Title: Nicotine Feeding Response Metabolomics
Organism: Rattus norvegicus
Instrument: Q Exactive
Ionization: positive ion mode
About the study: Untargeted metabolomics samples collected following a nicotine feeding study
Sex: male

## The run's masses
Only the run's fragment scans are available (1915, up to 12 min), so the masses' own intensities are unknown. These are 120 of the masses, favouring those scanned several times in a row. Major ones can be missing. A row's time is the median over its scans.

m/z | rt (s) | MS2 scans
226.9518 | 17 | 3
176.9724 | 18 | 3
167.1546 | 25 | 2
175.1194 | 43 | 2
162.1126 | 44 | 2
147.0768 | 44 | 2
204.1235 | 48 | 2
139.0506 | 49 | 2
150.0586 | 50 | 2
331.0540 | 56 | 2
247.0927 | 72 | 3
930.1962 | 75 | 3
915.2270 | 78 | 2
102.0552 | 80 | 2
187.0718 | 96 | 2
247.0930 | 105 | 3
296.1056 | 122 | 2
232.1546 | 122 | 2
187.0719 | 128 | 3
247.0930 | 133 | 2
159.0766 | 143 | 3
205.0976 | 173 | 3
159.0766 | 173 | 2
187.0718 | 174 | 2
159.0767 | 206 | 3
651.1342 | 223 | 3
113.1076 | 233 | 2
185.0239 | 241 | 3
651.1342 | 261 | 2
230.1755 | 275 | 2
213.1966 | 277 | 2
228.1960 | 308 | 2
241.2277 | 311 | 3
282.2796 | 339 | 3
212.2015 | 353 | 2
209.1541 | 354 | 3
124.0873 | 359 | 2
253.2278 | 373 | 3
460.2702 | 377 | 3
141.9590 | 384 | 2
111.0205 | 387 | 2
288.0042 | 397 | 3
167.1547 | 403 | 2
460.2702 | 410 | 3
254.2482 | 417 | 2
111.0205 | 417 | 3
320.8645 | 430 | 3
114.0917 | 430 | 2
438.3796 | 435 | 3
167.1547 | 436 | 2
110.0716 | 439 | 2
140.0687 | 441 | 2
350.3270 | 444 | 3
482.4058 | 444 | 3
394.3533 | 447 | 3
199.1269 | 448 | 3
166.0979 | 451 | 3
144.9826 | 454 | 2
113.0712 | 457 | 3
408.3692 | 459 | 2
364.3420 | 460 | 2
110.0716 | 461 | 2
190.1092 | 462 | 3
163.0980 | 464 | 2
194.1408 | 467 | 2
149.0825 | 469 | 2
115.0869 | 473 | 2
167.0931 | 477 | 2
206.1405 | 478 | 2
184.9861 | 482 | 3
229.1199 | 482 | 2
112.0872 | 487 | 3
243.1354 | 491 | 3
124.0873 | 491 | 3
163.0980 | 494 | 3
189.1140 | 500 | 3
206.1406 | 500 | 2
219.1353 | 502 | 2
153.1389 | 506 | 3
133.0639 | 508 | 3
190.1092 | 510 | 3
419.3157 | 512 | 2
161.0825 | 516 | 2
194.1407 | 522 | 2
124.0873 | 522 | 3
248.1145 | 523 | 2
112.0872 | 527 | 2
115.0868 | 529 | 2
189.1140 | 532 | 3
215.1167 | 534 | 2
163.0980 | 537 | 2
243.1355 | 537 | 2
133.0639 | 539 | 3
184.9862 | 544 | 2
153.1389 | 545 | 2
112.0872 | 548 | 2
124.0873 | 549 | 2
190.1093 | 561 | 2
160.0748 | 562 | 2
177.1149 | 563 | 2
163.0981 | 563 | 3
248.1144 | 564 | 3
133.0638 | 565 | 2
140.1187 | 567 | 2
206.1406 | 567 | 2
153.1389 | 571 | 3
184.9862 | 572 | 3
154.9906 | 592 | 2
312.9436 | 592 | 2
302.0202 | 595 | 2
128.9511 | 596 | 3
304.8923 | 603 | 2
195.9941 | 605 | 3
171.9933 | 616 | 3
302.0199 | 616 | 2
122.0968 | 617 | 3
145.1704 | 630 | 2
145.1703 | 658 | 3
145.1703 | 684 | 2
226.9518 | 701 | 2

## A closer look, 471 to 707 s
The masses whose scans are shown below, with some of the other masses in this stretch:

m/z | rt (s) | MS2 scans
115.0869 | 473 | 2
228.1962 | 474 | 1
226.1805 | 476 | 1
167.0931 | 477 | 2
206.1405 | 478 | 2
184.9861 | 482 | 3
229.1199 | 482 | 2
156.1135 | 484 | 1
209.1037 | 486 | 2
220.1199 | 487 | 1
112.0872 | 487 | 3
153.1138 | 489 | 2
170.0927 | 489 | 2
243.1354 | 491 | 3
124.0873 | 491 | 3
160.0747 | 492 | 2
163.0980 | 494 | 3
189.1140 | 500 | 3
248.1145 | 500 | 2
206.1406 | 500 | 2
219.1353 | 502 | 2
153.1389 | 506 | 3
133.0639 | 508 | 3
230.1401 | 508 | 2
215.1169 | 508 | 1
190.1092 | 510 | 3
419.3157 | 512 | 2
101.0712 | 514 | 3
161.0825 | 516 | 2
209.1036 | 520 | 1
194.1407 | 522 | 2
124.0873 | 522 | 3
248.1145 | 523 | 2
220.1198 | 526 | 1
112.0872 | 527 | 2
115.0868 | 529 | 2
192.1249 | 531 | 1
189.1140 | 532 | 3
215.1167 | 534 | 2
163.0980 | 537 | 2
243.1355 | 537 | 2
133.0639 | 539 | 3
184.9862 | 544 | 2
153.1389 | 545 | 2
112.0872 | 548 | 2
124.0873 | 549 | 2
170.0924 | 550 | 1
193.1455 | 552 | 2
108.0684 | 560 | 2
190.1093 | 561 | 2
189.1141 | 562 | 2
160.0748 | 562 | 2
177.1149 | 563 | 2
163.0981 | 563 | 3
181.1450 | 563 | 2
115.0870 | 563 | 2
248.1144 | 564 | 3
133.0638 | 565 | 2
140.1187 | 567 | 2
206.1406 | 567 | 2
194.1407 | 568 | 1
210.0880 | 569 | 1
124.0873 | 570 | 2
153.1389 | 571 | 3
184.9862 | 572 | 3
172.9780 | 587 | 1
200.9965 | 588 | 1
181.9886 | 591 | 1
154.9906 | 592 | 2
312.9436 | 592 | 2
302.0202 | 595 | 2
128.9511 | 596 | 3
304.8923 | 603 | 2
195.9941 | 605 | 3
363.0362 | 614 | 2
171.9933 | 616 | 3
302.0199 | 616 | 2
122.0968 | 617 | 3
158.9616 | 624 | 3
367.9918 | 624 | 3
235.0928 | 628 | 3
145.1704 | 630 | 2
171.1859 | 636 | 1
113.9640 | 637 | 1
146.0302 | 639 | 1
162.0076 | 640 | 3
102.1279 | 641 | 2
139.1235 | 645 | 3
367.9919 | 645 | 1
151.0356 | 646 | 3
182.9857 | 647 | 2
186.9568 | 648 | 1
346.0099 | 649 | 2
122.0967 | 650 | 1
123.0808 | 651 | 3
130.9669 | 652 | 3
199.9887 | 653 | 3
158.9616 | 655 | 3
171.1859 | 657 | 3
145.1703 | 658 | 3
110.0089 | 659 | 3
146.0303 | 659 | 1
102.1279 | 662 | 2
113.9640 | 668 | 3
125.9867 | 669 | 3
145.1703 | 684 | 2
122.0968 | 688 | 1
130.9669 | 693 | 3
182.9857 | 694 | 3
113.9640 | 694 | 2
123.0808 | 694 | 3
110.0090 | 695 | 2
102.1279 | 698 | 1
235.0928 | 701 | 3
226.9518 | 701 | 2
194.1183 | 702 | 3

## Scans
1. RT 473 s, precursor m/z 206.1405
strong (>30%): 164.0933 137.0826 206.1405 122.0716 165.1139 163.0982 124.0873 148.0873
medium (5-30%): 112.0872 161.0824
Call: Ion formula probably C10H16N5+.
Peak assignments:
112.0872 C5H10N3+
122.0716 C6H8N3+
124.0873 C6H10N3+
137.0826 C6H9N4+
148.0873 C8H10N3+
161.0824 C8H9N4+
163.0982 C8H11N4+
164.0933 C7H10N5+
165.1139 C8H13N4+
206.1405 C10H16N5+ (precursor)

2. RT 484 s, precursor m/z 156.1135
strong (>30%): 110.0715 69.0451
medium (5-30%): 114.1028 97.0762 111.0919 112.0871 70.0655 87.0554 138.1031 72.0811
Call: Ion C7H14N3O+, likely [M+H]+ of C7H13N3O; structure open.
Peak assignments:
69.0451 C3H5N2+
70.0655 C4H8N+
72.0811 C4H10N+
87.0554 C3H7N2O+
97.0762 C5H9N2+
110.0715 C5H8N3+
111.0919 C6H11N2+
112.0871 C5H10N3+
114.1028 C5H12N3+
138.1031 C7H12N3+

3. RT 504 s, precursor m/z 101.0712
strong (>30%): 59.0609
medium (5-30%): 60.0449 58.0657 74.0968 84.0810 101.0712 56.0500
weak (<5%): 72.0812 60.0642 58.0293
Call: Ion C4H9N2O+, likely [M+H]+ of C4H8N2O; structure open.
Peak assignments:
56.0500 C3H6N+
58.0657 C3H8N+
59.0609 C2H7N2+
60.0449 C2H6NO+
101.0712 C4H9N2O+ (precursor)

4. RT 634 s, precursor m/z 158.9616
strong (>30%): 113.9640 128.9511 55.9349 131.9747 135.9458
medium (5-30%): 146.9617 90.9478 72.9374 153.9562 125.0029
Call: Reads as salt cluster ion.

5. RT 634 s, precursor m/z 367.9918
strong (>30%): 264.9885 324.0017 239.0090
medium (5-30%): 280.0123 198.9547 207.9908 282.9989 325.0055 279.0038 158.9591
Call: Reads as metal adduct ion.

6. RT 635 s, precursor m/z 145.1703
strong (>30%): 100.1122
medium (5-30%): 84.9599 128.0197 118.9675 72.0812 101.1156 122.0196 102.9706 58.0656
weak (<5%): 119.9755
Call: Ion C8H21N2+, likely [M+H]+ of C8H20N2; structure open.
Peak assignments:
58.0656 C3H8N+
72.0812 C4H10N+
100.1122 C6H14N+

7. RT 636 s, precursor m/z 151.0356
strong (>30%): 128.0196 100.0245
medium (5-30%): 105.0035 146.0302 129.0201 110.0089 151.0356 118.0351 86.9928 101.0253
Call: Likely magnesium adduct ion: MgC5H7N2O2+.

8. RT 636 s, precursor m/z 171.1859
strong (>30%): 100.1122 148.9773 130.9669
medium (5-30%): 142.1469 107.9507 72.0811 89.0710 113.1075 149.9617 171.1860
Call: Ion C10H23N2+, likely [M+H]+ of C10H22N2; structure open.
Peak assignments:
72.0811 C4H10N+
100.1122 C6H14N+
113.1075 C6H13N2+
171.1860 C10H23N2+ (precursor)

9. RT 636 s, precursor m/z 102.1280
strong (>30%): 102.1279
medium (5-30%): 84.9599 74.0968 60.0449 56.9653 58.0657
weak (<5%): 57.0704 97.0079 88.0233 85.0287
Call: Ion C6H16N+, likely [M+H]+ of C6H15N; structure open.

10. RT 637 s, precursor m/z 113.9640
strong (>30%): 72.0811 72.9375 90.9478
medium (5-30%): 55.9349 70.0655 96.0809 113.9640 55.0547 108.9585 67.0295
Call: Likely iron adduct ion: FeC2H4NO+. This scan alone may not settle the call.

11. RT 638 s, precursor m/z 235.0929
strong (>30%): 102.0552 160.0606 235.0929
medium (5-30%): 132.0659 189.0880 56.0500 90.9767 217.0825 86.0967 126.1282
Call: [M+H]+ of C8H14N2O6, probably Ethylenediaminetriacetic acid, O=C(O)CNCCN(CC(=O)O)CC(=O)O. Class: Carboxylic acids and derivatives.
Candidates for C8H14N2O6 [M+H]+, with the chance of each:
Ethylenediaminetriacetic acid, O=C(O)CNCCN(CC(=O)O)CC(=O)O, p=0.74
something else, p=0.26
Peak assignments:
56.0500 C3H6N+
86.0967 C5H12N+
102.0552 C4H8NO2+
132.0659 C5H10NO3+
160.0606 C6H10NO4+
189.0880 C7H13N2O4+
217.0825 C8H13N2O5+
235.0929 C8H15N2O6+ (precursor)

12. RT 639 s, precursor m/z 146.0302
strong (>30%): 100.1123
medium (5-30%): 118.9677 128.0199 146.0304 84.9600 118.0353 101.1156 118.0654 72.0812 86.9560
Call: Precursor loses H2O to 128.0199, CO to 118.0353.

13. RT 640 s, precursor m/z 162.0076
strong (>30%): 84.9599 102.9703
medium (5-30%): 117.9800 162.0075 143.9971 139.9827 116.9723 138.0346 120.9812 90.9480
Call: Reads as inorganic or metal-containing ion.

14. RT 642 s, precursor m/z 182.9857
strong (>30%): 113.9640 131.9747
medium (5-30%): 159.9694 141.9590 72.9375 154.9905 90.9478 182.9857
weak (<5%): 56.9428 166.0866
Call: Reads as inorganic or metal-containing ion.

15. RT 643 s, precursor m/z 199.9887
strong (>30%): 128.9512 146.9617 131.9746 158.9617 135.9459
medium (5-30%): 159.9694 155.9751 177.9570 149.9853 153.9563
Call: Reads as inorganic or metal-containing ion.

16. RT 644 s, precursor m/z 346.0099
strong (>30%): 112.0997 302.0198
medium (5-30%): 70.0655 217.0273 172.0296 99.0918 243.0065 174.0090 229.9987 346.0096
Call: Precursor loses CO2 to 302.0198. Fragments with one fitting formula: 99.0918 C5H11N2+, 70.0655 C4H8N+. Commonly read as 70.0655 (proline immonium), though other structures fit.

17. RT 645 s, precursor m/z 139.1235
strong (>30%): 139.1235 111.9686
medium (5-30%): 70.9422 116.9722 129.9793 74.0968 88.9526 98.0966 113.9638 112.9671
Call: Ion formula probably C8H15N2+. This spectrum alone may not be enough to confirm it. Some main peaks are unassigned, so the spectrum may be mixed.

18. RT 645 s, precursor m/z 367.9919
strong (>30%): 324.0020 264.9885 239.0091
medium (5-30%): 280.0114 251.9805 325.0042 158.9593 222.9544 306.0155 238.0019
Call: Reads as metal adduct ion.

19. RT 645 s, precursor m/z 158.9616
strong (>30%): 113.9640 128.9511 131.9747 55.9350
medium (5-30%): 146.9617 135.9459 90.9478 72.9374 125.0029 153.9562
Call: Reads as salt cluster ion.

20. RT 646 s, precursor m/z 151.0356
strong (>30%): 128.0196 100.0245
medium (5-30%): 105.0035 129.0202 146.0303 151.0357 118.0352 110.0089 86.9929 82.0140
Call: Likely magnesium adduct ion: MgC5H7N2O2+.

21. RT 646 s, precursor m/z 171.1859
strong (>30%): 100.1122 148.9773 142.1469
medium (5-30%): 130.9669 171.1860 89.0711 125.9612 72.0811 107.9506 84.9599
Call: Ion C10H23N2+, likely [M+H]+ of C10H22N2; structure open.
Peak assignments:
72.0811 C4H10N+
100.1122 C6H14N+
171.1860 C10H23N2+ (precursor)

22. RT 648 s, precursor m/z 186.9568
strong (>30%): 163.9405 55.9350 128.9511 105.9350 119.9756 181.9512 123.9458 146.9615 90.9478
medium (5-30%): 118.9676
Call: Reads as inorganic or metal-containing ion.

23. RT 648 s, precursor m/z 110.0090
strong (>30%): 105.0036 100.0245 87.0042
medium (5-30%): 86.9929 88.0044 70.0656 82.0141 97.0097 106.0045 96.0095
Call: Likely magnesium adduct ion: MgC3H4NO2+.

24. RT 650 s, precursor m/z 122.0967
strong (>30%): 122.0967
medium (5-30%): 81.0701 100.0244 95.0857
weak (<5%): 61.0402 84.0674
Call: Composition C8H12N+; not identified further.
Peak assignments:
81.0701 C6H9+
95.0857 C7H11+
122.0967 C8H12N+ (precursor)

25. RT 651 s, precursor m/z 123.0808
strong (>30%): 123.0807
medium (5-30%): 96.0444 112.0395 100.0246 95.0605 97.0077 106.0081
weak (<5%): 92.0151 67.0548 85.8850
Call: Composition C8H11O+; not identified further. This scan alone may not settle the call.

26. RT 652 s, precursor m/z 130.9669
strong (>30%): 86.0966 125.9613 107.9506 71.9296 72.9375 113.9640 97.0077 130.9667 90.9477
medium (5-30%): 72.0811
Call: Likely iron adduct ion: FeC2H5NO2+.

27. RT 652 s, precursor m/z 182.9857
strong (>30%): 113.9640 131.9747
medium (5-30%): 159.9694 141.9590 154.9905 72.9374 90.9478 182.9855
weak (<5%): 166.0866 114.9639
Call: Reads as inorganic or metal-containing ion.

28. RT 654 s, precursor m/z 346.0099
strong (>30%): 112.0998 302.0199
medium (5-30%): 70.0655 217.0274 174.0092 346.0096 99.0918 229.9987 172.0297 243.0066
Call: Precursor loses CO2 to 302.0199. Fragments with one fitting formula: 99.0918 C5H11N2+, 70.0655 C4H8N+. Commonly read as 70.0655 (proline immonium), though other structures fit.

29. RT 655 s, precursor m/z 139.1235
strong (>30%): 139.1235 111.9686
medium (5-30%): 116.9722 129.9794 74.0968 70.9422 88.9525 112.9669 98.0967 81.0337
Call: Ion formula probably C8H15N2+. This spectrum alone may not be enough to confirm it.

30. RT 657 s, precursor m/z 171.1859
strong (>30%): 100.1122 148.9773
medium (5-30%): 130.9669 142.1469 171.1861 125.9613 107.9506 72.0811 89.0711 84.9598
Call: Ion C10H23N2+, likely [M+H]+ of C10H22N2; structure open.
Peak assignments:
72.0811 C4H10N+
100.1122 C6H14N+
171.1861 C10H23N2+ (precursor)

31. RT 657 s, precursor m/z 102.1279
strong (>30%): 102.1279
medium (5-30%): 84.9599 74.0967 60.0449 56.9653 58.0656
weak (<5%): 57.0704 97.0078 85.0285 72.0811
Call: Ion C6H16N+, likely [M+H]+ of C6H15N; structure open.

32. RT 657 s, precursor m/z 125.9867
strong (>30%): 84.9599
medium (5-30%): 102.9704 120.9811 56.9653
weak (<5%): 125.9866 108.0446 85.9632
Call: Likely calcium adduct ion: CaC3H4NO2+.

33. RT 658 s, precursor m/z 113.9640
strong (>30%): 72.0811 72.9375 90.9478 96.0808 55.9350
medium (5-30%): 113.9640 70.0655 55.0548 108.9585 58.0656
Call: Likely iron adduct ion: FeC2H4NO+. This scan alone may not settle the call.

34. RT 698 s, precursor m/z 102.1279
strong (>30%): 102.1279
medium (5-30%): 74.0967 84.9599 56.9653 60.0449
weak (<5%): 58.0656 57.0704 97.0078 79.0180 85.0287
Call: Ion C6H16N+, likely [M+H]+ of C6H15N; structure open.

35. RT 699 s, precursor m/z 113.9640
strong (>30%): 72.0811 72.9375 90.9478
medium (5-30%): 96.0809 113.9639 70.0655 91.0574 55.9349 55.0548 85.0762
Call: Likely iron adduct ion: FeC2H4NO+. This scan alone may not settle the call.

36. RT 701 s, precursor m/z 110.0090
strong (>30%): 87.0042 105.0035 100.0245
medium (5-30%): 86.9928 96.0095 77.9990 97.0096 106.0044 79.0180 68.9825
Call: Likely magnesium adduct ion: MgC3H4NO2+.

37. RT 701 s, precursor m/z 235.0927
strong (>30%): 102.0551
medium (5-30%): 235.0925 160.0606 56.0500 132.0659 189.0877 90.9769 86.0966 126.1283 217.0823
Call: [M+H]+ of C8H14N2O6, probably Ethylenediaminetriacetic acid, O=C(O)CNCCN(CC(=O)O)CC(=O)O. Class: Carboxylic acids and derivatives.
Candidates for C8H14N2O6 [M+H]+, with the chance of each:
Ethylenediaminetriacetic acid, O=C(O)CNCCN(CC(=O)O)CC(=O)O, p=0.74
something else, p=0.26
Peak assignments:
56.0500 C3H6N+
86.0966 C5H12N+
102.0551 C4H8NO2+
132.0659 C5H10NO3+
160.0606 C6H10NO4+
189.0877 C7H13N2O4+
217.0823 C8H13N2O5+
235.0925 C8H15N2O6+ (precursor)

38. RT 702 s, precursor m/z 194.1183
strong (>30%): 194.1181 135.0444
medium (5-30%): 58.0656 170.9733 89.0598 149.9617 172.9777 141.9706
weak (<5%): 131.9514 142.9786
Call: Ion formula probably C11H16NO2+.
Candidates for C11H16NO2 [M]+, with the chance of each:
(3-carboxyphenyl)methyl-trimethylazanium, C[N+](C)(C)Cc1cccc(C(=O)O)c1, p=0.29
(4-carboxyphenyl)methyl-trimethylazanium, C[N+](C)(C)Cc1ccc(C(=O)O)cc1, p=0.05
something else, p=0.66
Peak assignments:
58.0656 C3H8N+
135.0444 C8H7O2+
194.1181 C11H16NO2+ (precursor)

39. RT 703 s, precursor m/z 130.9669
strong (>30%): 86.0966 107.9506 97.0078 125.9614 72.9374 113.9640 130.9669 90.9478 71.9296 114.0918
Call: Likely iron adduct ion: FeC2H5NO2+.

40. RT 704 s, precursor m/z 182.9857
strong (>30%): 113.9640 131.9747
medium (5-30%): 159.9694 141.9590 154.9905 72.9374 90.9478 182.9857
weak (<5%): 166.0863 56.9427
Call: Reads as inorganic or metal-containing ion.

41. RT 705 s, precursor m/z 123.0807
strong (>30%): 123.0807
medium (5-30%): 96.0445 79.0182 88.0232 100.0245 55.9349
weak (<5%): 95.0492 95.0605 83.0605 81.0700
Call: Ion formula probably C8H11O+. This scan alone may not settle the call.

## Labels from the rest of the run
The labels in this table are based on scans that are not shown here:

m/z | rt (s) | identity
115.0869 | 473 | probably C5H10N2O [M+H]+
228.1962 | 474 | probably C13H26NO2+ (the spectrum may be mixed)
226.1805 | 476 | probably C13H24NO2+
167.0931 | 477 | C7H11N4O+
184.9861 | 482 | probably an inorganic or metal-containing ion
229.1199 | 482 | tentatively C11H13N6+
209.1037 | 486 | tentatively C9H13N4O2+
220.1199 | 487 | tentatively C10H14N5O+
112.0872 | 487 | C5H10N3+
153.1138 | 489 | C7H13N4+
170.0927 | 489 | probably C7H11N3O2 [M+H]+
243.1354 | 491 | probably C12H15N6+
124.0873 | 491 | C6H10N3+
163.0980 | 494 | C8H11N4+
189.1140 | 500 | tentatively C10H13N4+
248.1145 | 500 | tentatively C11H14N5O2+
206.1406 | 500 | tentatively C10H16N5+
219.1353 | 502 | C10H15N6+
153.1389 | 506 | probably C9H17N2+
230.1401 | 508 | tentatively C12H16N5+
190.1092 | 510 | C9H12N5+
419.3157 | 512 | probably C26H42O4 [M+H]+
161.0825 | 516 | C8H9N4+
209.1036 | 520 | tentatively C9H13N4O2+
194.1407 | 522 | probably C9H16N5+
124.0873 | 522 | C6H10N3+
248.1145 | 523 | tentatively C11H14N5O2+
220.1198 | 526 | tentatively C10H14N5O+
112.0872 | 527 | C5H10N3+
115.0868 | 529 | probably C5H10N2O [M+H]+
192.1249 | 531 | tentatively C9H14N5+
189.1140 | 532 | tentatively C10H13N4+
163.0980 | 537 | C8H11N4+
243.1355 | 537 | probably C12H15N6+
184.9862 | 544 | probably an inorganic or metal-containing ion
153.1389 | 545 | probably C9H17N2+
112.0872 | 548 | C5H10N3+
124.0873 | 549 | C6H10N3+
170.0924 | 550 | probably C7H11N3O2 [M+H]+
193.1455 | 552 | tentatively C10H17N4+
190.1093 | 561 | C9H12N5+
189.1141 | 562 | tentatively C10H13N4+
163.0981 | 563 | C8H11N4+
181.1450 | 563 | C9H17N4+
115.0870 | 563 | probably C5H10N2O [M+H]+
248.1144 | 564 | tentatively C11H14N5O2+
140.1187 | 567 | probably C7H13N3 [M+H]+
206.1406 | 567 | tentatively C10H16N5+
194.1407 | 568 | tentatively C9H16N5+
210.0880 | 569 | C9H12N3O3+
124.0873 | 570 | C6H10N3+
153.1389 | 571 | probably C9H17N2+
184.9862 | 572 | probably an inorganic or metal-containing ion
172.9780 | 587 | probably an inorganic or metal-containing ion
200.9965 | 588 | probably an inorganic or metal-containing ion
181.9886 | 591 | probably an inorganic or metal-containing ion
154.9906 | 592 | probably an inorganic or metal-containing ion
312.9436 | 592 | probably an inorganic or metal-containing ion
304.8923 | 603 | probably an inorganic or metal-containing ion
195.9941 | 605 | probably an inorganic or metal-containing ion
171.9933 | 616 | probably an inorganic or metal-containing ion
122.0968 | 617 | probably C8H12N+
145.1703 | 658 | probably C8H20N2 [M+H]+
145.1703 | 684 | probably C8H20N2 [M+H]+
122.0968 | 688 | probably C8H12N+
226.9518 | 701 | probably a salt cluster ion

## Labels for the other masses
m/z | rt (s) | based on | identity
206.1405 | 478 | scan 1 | tentatively C10H16N5+
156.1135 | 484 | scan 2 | probably C7H13N3O [M+H]+
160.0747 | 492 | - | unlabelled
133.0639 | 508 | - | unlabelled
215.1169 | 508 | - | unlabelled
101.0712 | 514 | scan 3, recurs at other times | probably C4H8N2O [M+H]+ (perhaps background, or a peak's tail)
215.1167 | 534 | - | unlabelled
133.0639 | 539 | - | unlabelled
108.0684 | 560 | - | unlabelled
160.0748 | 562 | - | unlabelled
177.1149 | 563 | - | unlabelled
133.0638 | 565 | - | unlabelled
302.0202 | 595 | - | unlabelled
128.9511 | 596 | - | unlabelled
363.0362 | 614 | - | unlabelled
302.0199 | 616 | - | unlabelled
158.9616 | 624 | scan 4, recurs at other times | probably a salt cluster ion (perhaps background, or a peak's tail)
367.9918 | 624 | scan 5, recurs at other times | probably a metal adduct ion (perhaps background, or a peak's tail)
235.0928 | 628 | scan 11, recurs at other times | likely Ethylenediaminetriacetic acid, C8H14N2O6 [M+H]+ (perhaps background, or a peak's tail)
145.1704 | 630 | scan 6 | probably C8H20N2 [M+H]+
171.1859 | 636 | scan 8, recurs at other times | probably C10H22N2 [M+H]+ (perhaps background, or a peak's tail)
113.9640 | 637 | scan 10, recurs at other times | probably an iron adduct ion (perhaps background, or a peak's tail)
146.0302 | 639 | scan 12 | unlabelled
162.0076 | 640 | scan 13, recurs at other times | probably an inorganic or metal-containing ion (perhaps background, or a peak's tail)
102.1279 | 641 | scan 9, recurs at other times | probably C6H15N [M+H]+ (perhaps background, or a peak's tail)
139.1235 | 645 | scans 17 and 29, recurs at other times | tentatively C8H15N2+ (the spectrum may be mixed) (perhaps background, or a peak's tail)
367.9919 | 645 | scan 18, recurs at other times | probably a metal adduct ion (perhaps background, or a peak's tail)
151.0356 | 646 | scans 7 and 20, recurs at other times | probably a magnesium adduct ion (perhaps background, or a peak's tail)
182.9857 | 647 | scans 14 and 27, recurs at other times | probably an inorganic or metal-containing ion (perhaps background, or a peak's tail)
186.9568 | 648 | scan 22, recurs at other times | probably an inorganic or metal-containing ion (perhaps background, or a peak's tail)
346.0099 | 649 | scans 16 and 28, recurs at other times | unlabelled (perhaps background, or a peak's tail)
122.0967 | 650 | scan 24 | C8H12N+
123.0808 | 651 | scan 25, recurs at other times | probably C8H11O+ (perhaps background, or a peak's tail)
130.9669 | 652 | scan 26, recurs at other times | probably an iron adduct ion (perhaps background, or a peak's tail)
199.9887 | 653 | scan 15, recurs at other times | probably an inorganic or metal-containing ion (perhaps background, or a peak's tail)
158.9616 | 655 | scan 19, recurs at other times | probably a salt cluster ion (perhaps background, or a peak's tail)
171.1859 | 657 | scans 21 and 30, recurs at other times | probably C10H22N2 [M+H]+ (perhaps background, or a peak's tail)
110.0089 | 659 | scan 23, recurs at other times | probably a magnesium adduct ion (perhaps background, or a peak's tail)
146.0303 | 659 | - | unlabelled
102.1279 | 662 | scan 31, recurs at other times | probably C6H15N [M+H]+ (perhaps background, or a peak's tail)
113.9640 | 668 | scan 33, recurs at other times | probably an iron adduct ion (perhaps background, or a peak's tail)
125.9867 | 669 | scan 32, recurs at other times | probably a calcium adduct ion (perhaps background, or a peak's tail)
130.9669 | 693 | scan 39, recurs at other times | probably an iron adduct ion (perhaps background, or a peak's tail)
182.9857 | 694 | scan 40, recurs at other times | probably an inorganic or metal-containing ion (perhaps background, or a peak's tail)
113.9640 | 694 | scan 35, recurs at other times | probably an iron adduct ion (perhaps background, or a peak's tail)
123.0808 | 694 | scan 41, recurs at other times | tentatively C8H11O+ (perhaps background, or a peak's tail)
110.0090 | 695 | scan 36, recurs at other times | probably a magnesium adduct ion (perhaps background, or a peak's tail)
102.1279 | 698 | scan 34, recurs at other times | probably C6H15N [M+H]+ (perhaps background, or a peak's tail)
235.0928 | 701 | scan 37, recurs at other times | likely Ethylenediaminetriacetic acid, C8H14N2O6 [M+H]+ (perhaps background, or a peak's tail)
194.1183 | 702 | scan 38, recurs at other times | tentatively C11H16NO2+ (perhaps background, or a peak's tail)